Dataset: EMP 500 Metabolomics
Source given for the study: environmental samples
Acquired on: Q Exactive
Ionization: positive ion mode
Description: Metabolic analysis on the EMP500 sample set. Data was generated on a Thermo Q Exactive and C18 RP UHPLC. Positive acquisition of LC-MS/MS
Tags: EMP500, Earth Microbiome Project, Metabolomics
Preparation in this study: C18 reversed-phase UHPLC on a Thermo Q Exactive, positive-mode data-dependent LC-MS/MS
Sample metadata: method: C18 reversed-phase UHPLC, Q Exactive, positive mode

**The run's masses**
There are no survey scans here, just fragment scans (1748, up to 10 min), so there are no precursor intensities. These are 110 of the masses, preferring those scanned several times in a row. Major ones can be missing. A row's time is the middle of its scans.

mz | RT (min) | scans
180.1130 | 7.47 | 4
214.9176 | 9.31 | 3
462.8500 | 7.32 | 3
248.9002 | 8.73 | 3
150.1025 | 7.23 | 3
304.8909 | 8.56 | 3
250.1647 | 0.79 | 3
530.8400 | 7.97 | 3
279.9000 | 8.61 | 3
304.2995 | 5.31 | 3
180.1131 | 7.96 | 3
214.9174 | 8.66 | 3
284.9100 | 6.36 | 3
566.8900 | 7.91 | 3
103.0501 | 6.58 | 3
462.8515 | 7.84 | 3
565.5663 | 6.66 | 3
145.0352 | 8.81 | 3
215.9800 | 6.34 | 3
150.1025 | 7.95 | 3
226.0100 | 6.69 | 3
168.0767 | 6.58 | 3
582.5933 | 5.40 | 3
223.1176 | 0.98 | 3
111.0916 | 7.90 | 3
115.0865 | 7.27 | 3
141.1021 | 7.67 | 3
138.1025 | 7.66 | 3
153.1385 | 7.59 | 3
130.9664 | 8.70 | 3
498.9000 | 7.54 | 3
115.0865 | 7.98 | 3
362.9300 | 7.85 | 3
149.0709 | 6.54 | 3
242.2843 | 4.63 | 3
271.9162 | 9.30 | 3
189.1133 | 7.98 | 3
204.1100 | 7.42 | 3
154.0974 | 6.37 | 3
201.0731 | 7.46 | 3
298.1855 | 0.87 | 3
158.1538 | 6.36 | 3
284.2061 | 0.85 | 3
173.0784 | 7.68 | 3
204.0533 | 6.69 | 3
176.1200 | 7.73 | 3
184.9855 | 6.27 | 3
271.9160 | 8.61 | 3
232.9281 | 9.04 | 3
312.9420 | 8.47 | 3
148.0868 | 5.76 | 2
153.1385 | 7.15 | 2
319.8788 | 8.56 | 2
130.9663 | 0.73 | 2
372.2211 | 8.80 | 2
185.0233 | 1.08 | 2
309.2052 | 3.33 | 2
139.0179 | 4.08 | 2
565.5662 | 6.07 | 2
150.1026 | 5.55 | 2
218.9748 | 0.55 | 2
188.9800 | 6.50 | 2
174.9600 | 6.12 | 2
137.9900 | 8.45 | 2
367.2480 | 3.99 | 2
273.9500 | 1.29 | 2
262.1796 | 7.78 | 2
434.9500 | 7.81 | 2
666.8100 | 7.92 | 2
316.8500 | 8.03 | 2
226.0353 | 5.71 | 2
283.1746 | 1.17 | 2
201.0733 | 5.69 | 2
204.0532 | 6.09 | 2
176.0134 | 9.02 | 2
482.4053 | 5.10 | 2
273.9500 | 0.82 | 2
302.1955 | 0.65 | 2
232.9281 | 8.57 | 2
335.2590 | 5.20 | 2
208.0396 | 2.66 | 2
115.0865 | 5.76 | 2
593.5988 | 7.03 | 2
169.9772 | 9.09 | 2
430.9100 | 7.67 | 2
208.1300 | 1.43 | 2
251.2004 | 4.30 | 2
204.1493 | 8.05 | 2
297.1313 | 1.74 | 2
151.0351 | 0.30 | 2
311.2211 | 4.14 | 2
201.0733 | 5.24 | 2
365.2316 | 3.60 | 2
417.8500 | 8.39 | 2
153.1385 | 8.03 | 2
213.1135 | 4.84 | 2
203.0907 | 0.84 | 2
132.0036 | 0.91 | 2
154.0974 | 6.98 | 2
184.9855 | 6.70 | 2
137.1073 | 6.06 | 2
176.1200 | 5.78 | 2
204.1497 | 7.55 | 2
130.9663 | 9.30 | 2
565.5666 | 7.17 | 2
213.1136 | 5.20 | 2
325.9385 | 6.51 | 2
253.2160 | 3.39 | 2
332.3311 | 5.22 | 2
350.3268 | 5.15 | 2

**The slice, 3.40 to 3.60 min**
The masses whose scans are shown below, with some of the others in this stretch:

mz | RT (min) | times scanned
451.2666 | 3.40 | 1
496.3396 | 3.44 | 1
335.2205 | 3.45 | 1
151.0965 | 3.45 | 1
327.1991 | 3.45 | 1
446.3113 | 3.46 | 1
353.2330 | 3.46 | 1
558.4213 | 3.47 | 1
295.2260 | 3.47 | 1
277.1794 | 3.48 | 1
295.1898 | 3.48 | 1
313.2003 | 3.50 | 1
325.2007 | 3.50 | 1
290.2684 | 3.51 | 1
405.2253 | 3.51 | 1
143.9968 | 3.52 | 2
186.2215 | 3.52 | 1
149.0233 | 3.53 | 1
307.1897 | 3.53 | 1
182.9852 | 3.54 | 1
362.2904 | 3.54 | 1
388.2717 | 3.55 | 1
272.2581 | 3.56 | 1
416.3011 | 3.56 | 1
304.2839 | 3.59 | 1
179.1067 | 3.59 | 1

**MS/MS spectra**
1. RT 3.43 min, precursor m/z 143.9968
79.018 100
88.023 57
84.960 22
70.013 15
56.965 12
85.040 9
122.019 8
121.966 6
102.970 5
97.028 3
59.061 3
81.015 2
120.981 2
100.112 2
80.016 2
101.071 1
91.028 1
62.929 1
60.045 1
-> Fragments with one fitting formula: 79.018 C5H3O+. No confident formula. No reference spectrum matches.

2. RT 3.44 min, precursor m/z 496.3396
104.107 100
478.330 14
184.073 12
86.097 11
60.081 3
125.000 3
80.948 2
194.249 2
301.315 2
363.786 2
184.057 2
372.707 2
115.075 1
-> The ion is C24H51NO7P+. Class: Glycerophospholipids.
Peaks: 478.330 C24H49NO6P+ loss of H2O | 184.073 C5H15NO4P+ | 104.107 C5H14NO+ | 86.097 C5H12N+

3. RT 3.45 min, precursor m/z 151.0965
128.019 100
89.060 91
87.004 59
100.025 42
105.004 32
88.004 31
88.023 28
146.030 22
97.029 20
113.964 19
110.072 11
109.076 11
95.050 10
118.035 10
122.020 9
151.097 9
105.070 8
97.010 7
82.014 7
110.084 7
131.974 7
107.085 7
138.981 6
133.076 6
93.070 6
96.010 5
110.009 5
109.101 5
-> The ion is C6H15O4+. Some main peaks are unassigned, so the spectrum may be mixed.

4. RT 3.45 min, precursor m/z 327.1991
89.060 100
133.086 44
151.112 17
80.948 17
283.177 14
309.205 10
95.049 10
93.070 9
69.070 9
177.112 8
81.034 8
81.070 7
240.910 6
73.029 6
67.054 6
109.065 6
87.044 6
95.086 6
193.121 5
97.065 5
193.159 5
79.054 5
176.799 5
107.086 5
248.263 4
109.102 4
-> [M+H]+ of C14H30O8; probably heptaethylene glycol, OCCOCCOCCOCCOCCOCCOCCO or a near isomer.
Peaks: 193.159 C13H21O+ | 177.112 C8H17O4+ | 151.112 C10H15O+ | 133.086 C6H13O3+ | 109.102 C8H13+ | 109.065 C7H9O+ | 107.086 C8H11+ | 97.065 C6H9O+ | 95.086 C7H11+ | 95.049 C6H7O+ | 93.070 C7H9+ | 89.060 C4H9O2+ | 87.044 C4H7O2+ | 81.070 C6H9+ | 81.034 C5H5O+ | 79.054 C6H7+ | 73.029 C3H5O2+ | 69.070 C5H9+ | 67.054 C5H7+
Possible structures for C14H30O8 [M+H]+ (probability): heptaethylene glycol, OCCOCCOCCOCCOCCOCCOCCO, p=43% | something else, p=57%

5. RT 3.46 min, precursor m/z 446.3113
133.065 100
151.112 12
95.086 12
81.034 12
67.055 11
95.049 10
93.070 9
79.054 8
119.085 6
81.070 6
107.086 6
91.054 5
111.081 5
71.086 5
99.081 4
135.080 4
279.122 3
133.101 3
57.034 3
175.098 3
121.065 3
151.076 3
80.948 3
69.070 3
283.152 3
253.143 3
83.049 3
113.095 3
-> Best ion formula, uncertain: C23H44NO7+. Another ion of the same compound would help confirm this.
Peaks: 151.112 C10H15O+ | 133.065 C9H9O+ | 119.085 C9H11+ | 111.081 C7H11O+ | 107.086 C8H11+ | 99.081 C6H11O+ | 95.086 C7H11+ | 95.049 C6H7O+ | 93.070 C7H9+ | 91.054 C7H7+ | 81.070 C6H9+ | 81.034 C5H5O+ | 79.054 C6H7+ | 71.086 C5H11+ | 67.055 C5H7+

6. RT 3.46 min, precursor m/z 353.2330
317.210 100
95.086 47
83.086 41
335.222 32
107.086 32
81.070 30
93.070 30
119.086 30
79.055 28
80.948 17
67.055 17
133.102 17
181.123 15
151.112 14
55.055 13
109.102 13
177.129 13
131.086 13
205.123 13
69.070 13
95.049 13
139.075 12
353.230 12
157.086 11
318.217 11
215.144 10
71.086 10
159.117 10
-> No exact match. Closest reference: FA 18:2;O3 ([M+H-H2O]+ 311.2217), shifted by +42.0106 (+C2H2O). 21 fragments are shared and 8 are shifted. Ion formula C20H33O5+. The formula is firmer than the structure.
Peaks: 353.230 C20H33O5+ (precursor) | 335.222 C20H31O4+ loss of H2O | 317.210 C20H29O3+ loss of 2 H2O | 205.123 C13H17O2+ | 159.117 C12H15+ | 151.112 C10H15O+ | 139.075 C8H11O2+ | 133.102 C10H13+ | 131.086 C10H11+ | 119.086 C9H11+ | 109.102 C8H13+ | 107.086 C8H11+ | 95.086 C7H11+ | 95.049 C6H7O+ | 93.070 C7H9+ | 83.086 C6H11+ | 81.070 C6H9+ | 79.055 C6H7+ | 69.070 C5H9+ | 67.055 C5H7+ | 55.055 C4H7+

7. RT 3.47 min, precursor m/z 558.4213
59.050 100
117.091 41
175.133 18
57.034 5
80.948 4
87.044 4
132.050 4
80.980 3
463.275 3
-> C27H56O10, seen as [M+NH4]+; assigned to PPG (9), CC(O)COC(C)COC(C)COC(C)COC(C)COC(C)COC(C)COC(C)COC(C)CO.
Peaks: 175.133 C9H19O3+ | 117.091 C6H13O2+ | 59.050 C3H7O+ | 57.034 C3H5O+
Possible structures for C27H56O10 [M+NH4]+ (probability): PPG (9), CC(O)COC(C)COC(C)COC(C)COC(C)COC(C)COC(C)COC(C)COC(C)CO, p=97% | something else, p=3%

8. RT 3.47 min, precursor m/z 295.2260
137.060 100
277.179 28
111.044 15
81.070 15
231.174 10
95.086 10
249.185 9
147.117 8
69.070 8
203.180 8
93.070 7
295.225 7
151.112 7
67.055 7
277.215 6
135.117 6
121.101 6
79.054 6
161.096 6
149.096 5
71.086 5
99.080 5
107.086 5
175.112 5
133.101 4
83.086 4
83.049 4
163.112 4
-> The ion is C18H31O3+.
Peaks: 295.225 C18H31O3+ (precursor) | 277.215 C18H29O2+ loss of H2O | 249.185 C16H25O2+ loss of C2H6O | 231.174 C16H23O+ | 203.180 C15H23+ loss of C3H8O3 | 161.096 C11H13O+ | 151.112 C10H15O+ | 149.096 C10H13O+ | 147.117 C11H15+ | 137.060 C8H9O2+ | 135.117 C10H15+ | 133.101 C10H13+ | 121.101 C9H13+ | 111.044 C6H7O2+ | 107.086 C8H11+ | 99.080 C6H11O+ | 95.086 C7H11+ | 93.070 C7H9+ | 83.086 C6H11+ | 83.049 C5H7O+ | 81.070 C6H9+ | 79.054 C6H7+ | 71.086 C5H11+ | 69.070 C5H9+ | 67.055 C5H7+

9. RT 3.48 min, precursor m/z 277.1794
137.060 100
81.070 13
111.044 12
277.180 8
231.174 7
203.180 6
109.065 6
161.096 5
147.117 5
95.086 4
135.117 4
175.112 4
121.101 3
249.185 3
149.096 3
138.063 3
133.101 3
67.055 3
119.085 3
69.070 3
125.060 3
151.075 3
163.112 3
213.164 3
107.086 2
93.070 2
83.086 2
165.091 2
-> The ion is C17H25O3+.
Peaks: 277.180 C17H25O3+ (precursor) | 231.174 C16H23O+ loss of CH2O2 | 203.180 C15H23+ loss of C2H2O3 | 161.096 C11H13O+ | 147.117 C11H15+ | 137.060 C8H9O2+ | 111.044 C6H7O2+ | 109.065 C7H9O+ | 95.086 C7H11+ | 81.070 C6H9+

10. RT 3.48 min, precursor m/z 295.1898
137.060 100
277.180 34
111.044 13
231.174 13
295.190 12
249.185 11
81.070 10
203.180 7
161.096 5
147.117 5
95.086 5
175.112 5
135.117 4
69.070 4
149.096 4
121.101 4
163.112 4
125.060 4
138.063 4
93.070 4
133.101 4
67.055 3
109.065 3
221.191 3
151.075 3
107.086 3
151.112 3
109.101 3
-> The ion is C17H27O4+.
Peaks: 295.190 C17H27O4+ (precursor) | 277.180 C17H25O3+ loss of H2O | 249.185 C16H25O2+ loss of CH2O2 | 231.174 C16H23O+ loss of CH2O2 + H2O | 203.180 C15H23+ loss of C2H4O4 | 175.112 C12H15O+ | 161.096 C11H13O+ | 149.096 C10H13O+ | 147.117 C11H15+ | 137.060 C8H9O2+ | 135.117 C10H15+ | 121.101 C9H13+ | 111.044 C6H7O2+ | 95.086 C7H11+ | 81.070 C6H9+ | 69.070 C5H9+

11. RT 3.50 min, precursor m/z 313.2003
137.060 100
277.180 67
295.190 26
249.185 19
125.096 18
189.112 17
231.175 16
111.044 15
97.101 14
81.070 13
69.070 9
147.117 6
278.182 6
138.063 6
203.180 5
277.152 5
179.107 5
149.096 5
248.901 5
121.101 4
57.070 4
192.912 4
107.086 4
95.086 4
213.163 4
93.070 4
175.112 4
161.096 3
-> The ion is C17H29O5+.
Peaks: 295.190 C17H27O4+ loss of H2O | 277.180 C17H25O3+ loss of 2 H2O | 249.185 C16H25O2+ loss of CH2O2 + H2O | 231.175 C16H23O+ | 203.180 C15H23+ | 189.112 C9H17O4+ | 179.107 C11H15O2+ | 149.096 C10H13O+ | 147.117 C11H15+ | 137.060 C8H9O2+ | 125.096 C8H13O+ | 121.101 C9H13+ | 111.044 C6H7O2+ | 97.101 C7H13+ | 81.070 C6H9+ | 69.070 C5H9+ | 57.070 C4H9+

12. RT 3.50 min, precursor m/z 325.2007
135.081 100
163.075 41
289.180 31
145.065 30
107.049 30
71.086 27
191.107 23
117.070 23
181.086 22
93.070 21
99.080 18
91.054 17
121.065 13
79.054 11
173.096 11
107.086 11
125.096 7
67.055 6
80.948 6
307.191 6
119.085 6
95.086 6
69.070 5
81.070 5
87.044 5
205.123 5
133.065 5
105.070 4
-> The ion is C18H29O5+.
Peaks: 307.191 C18H27O4+ loss of H2O | 289.180 C18H25O3+ loss of 2 H2O | 205.123 C13H17O2+ | 191.107 C12H15O2+ | 181.086 C10H13O3+ | 173.096 C12H13O+ | 163.075 C10H11O2+ | 145.065 C10H9O+ | 135.081 C9H11O+ | 133.065 C9H9O+ | 125.096 C8H13O+ | 121.065 C8H9O+ | 119.085 C9H11+ | 117.070 C9H9+ | 107.086 C8H11+ | 107.049 C7H7O+ | 105.070 C8H9+ | 99.080 C6H11O+ | 95.086 C7H11+ | 93.070 C7H9+ | 91.054 C7H7+ | 87.044 C4H7O2+ | 81.070 C6H9+ | 79.054 C6H7+ | 71.086 C5H11+ | 69.070 C5H9+ | 67.055 C5H7+

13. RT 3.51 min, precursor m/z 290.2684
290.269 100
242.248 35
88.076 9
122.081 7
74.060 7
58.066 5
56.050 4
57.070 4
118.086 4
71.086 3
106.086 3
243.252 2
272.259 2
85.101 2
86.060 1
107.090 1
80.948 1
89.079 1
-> C16H36NO3+; most likely C16H35NO3 as [M+H]+. No structure assigned. Class: Organonitrogen compounds.
Peaks: 290.269 C16H36NO3+ (precursor) | 272.259 C16H34NO2+ loss of H2O | 242.248 C15H32NO+ loss of CH4O2 | 122.081 C4H12NO3+ | 118.086 C5H12NO2+ | 106.086 C4H12NO2+ | 88.076 C4H10NO+ | 85.101 C6H13+ | 74.060 C3H8NO+ | 71.086 C5H11+ | 58.066 C3H8N+ | 57.070 C4H9+ | 56.050 C3H6N+
Possible structures for C16H35NO3 [M+H]+ (probability): N,N-bis(2-hydroxyethyl)dodecan-1-amine oxide, CCCCCCCCCCCC[N+]([O-])(CCO)CCO, p=49% | something else, p=51%

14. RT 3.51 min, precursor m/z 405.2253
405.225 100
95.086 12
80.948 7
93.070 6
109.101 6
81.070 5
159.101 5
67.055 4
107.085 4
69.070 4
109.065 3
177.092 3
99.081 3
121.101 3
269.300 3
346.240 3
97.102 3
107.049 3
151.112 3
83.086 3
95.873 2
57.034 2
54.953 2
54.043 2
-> Best ion formula, uncertain: C21H34NaO6+. Another ion of the same compound would help confirm this.
Peaks: 405.225 C21H34NaO6+ (precursor) | 159.101 C8H15O3+ | 151.112 C10H15O+ | 121.101 C9H13+ | 109.101 C8H13+ | 109.065 C7H9O+ | 107.085 C8H11+ | 107.049 C7H7O+ | 99.081 C6H11O+ | 97.102 C7H13+ | 95.086 C7H11+ | 93.070 C7H9+ | 83.086 C6H11+ | 81.070 C6H9+ | 69.070 C5H9+ | 67.055 C5H7+ | 57.034 C3H5O+

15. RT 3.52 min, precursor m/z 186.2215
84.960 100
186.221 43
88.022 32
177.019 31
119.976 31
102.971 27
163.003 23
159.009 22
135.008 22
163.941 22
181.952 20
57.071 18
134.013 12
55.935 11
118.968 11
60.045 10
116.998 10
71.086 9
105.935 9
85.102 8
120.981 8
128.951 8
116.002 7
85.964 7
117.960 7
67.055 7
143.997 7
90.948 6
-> The ion is C12H28N+. Some main peaks are unassigned, so the spectrum may be mixed.

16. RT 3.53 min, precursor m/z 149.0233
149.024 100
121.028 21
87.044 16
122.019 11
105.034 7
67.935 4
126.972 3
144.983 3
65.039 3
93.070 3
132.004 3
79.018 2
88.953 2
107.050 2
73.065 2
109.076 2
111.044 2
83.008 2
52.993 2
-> The ion is C8H5O3+. A better scan would help confirm this.

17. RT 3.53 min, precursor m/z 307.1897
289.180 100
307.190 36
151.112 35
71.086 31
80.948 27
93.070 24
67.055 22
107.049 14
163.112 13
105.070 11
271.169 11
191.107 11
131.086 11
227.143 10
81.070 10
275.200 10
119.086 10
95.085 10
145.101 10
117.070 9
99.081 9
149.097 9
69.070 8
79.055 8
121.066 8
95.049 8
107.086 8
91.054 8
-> The ion is C18H27O4+.
Peaks: 307.190 C18H27O4+ (precursor) | 289.180 C18H25O3+ loss of H2O | 271.169 C18H23O2+ loss of 2 H2O | 227.143 C16H19O+ | 191.107 C12H15O2+ | 163.112 C11H15O+ | 151.112 C10H15O+ | 149.097 C10H13O+ | 145.101 C11H13+ | 131.086 C10H11+ | 121.066 C8H9O+ | 119.086 C9H11+ | 117.070 C9H9+ | 107.086 C8H11+ | 107.049 C7H7O+ | 105.070 C8H9+ | 99.081 C6H11O+ | 95.085 C7H11+ | 95.049 C6H7O+ | 93.070 C7H9+ | 91.054 C7H7+ | 81.070 C6H9+ | 79.055 C6H7+ | 71.086 C5H11+ | 69.070 C5H9+ | 67.055 C5H7+

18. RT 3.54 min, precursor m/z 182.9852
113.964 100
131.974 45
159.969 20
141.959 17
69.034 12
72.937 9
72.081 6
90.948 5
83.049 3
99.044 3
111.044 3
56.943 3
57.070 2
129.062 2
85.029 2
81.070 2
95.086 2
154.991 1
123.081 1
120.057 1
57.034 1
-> Likely inorganic or metal-containing ion.

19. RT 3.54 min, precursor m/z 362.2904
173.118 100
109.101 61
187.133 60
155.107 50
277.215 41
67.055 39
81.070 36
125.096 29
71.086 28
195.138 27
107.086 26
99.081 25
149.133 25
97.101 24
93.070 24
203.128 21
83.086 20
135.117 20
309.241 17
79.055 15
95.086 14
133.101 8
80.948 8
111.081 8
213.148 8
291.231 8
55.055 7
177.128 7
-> C19H40NO5+; most likely C19H36O5 as [M+NH4]+. No structure assigned.
Peaks: 309.241 C19H33O3+ loss of 2 H2O + NH3 | 291.231 C19H31O2+ | 277.215 C18H29O2+ | 203.128 C10H19O4+ | 195.138 C12H19O2+ | 187.133 C10H19O3+ | 177.128 C12H17O+ | 173.118 C9H17O3+ | 155.107 C9H15O2+ | 149.133 C11H17+ | 135.117 C10H15+ | 133.101 C10H13+ | 125.096 C8H13O+ | 111.081 C7H11O+ | 109.101 C8H13+ | 107.086 C8H11+ | 99.081 C6H11O+ | 97.101 C7H13+ | 95.086 C7H11+ | 93.070 C7H9+ | 83.086 C6H11+ | 81.070 C6H9+ | 79.055 C6H7+ | 71.086 C5H11+ | 67.055 C5H7+ | 55.055 C4H7+

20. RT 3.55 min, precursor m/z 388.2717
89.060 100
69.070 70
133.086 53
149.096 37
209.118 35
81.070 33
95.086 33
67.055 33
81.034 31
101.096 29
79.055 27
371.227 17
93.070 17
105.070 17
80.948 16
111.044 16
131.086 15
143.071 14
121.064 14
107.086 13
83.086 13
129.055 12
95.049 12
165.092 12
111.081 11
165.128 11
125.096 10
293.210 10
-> Best ion formula, uncertain: C20H38NO6+. Another ion of the same compound would help confirm this.
Peaks: 293.210 C18H29O3+ | 209.118 C12H17O3+ | 165.128 C11H17O+ | 165.092 C10H13O2+ | 149.096 C10H13O+ | 143.071 C7H11O3+ | 133.086 C6H13O3+ | 131.086 C10H11+ | 129.055 C6H9O3+ | 125.096 C8H13O+ | 121.064 C8H9O+ | 111.081 C7H11O+ | 111.044 C6H7O2+ | 107.086 C8H11+ | 105.070 C8H9+ | 101.096 C6H13O+ | 95.086 C7H11+ | 95.049 C6H7O+ | 93.070 C7H9+ | 89.060 C4H9O2+ | 83.086 C6H11+ | 81.070 C6H9+ | 81.034 C5H5O+ | 79.055 C6H7+ | 69.070 C5H9+ | 67.055 C5H7+

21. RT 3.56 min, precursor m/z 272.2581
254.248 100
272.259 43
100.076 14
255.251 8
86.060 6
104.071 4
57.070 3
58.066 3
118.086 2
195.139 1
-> C16H34NO2+; most likely C16H33NO2 as [M+H]+. No structure assigned.
Peaks: 272.259 C16H34NO2+ (precursor) | 254.248 C16H32NO+ loss of H2O | 100.076 C5H10NO+ | 86.060 C4H8NO+
Possible structures for C16H33NO2 [M+H]+ (probability): CCCCCCCCCCCCN1CCOC(O)C1 (in silico), p=11% | something else, p=89%

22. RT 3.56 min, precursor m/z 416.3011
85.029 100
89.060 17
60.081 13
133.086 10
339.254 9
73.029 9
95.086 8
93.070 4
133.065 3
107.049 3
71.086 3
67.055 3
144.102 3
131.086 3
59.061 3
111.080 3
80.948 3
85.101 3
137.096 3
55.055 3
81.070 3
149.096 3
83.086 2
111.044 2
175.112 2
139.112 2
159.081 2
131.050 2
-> acylcarnitine; CAR 15:1;O2; C22H41NO6; [M+H]+.
Peaks: 339.254 C20H35O4+ loss of C2H7NO2 | 95.086 C7H11+ | 85.029 C4H5O2+ | 73.029 C3H5O2+ | 60.081 C3H10N+

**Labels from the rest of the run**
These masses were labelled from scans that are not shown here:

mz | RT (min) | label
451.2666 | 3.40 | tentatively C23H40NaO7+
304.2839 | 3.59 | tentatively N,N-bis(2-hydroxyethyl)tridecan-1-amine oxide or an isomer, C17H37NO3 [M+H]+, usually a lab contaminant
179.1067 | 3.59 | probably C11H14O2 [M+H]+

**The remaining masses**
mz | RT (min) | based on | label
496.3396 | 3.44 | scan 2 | C24H51NO7P+
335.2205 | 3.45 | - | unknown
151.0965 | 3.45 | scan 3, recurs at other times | probably C6H15O4+ (the spectrum may be mixed) (perhaps background, or a peak's tail)
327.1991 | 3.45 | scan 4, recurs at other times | likely heptaethylene glycol or an isomer, C14H30O8 [M+H]+, usually a lab contaminant (perhaps background, or a peak's tail)
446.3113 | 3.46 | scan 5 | tentatively C23H44NO7+
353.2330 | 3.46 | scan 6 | C20H33O5+
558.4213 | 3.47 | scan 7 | PPG (9), C27H56O10 [M+NH4]+, usually a lab contaminant
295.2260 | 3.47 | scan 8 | C18H31O3+
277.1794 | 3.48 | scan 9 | C17H25O3+
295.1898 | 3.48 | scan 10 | C17H27O4+
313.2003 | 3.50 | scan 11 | C17H29O5+
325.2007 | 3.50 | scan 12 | C18H29O5+
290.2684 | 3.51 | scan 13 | probably C16H35NO3 [M+H]+
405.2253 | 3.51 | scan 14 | tentatively C21H34NaO6+
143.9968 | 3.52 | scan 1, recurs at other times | unknown (perhaps background, or a peak's tail)
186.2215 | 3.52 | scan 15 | probably C12H28N+ (the spectrum may be mixed)
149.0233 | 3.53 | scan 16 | probably C8H5O3+
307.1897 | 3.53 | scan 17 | C18H27O4+
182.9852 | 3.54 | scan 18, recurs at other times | probably an inorganic or metal-containing ion (perhaps background, or a peak's tail)
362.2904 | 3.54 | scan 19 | probably C19H36O5 [M+NH4]+
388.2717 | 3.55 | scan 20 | tentatively C20H38NO6+
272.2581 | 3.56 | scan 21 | probably C16H33NO2 [M+H]+
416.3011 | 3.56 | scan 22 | CAR 15:1;O2, C22H41NO6 [M+H]+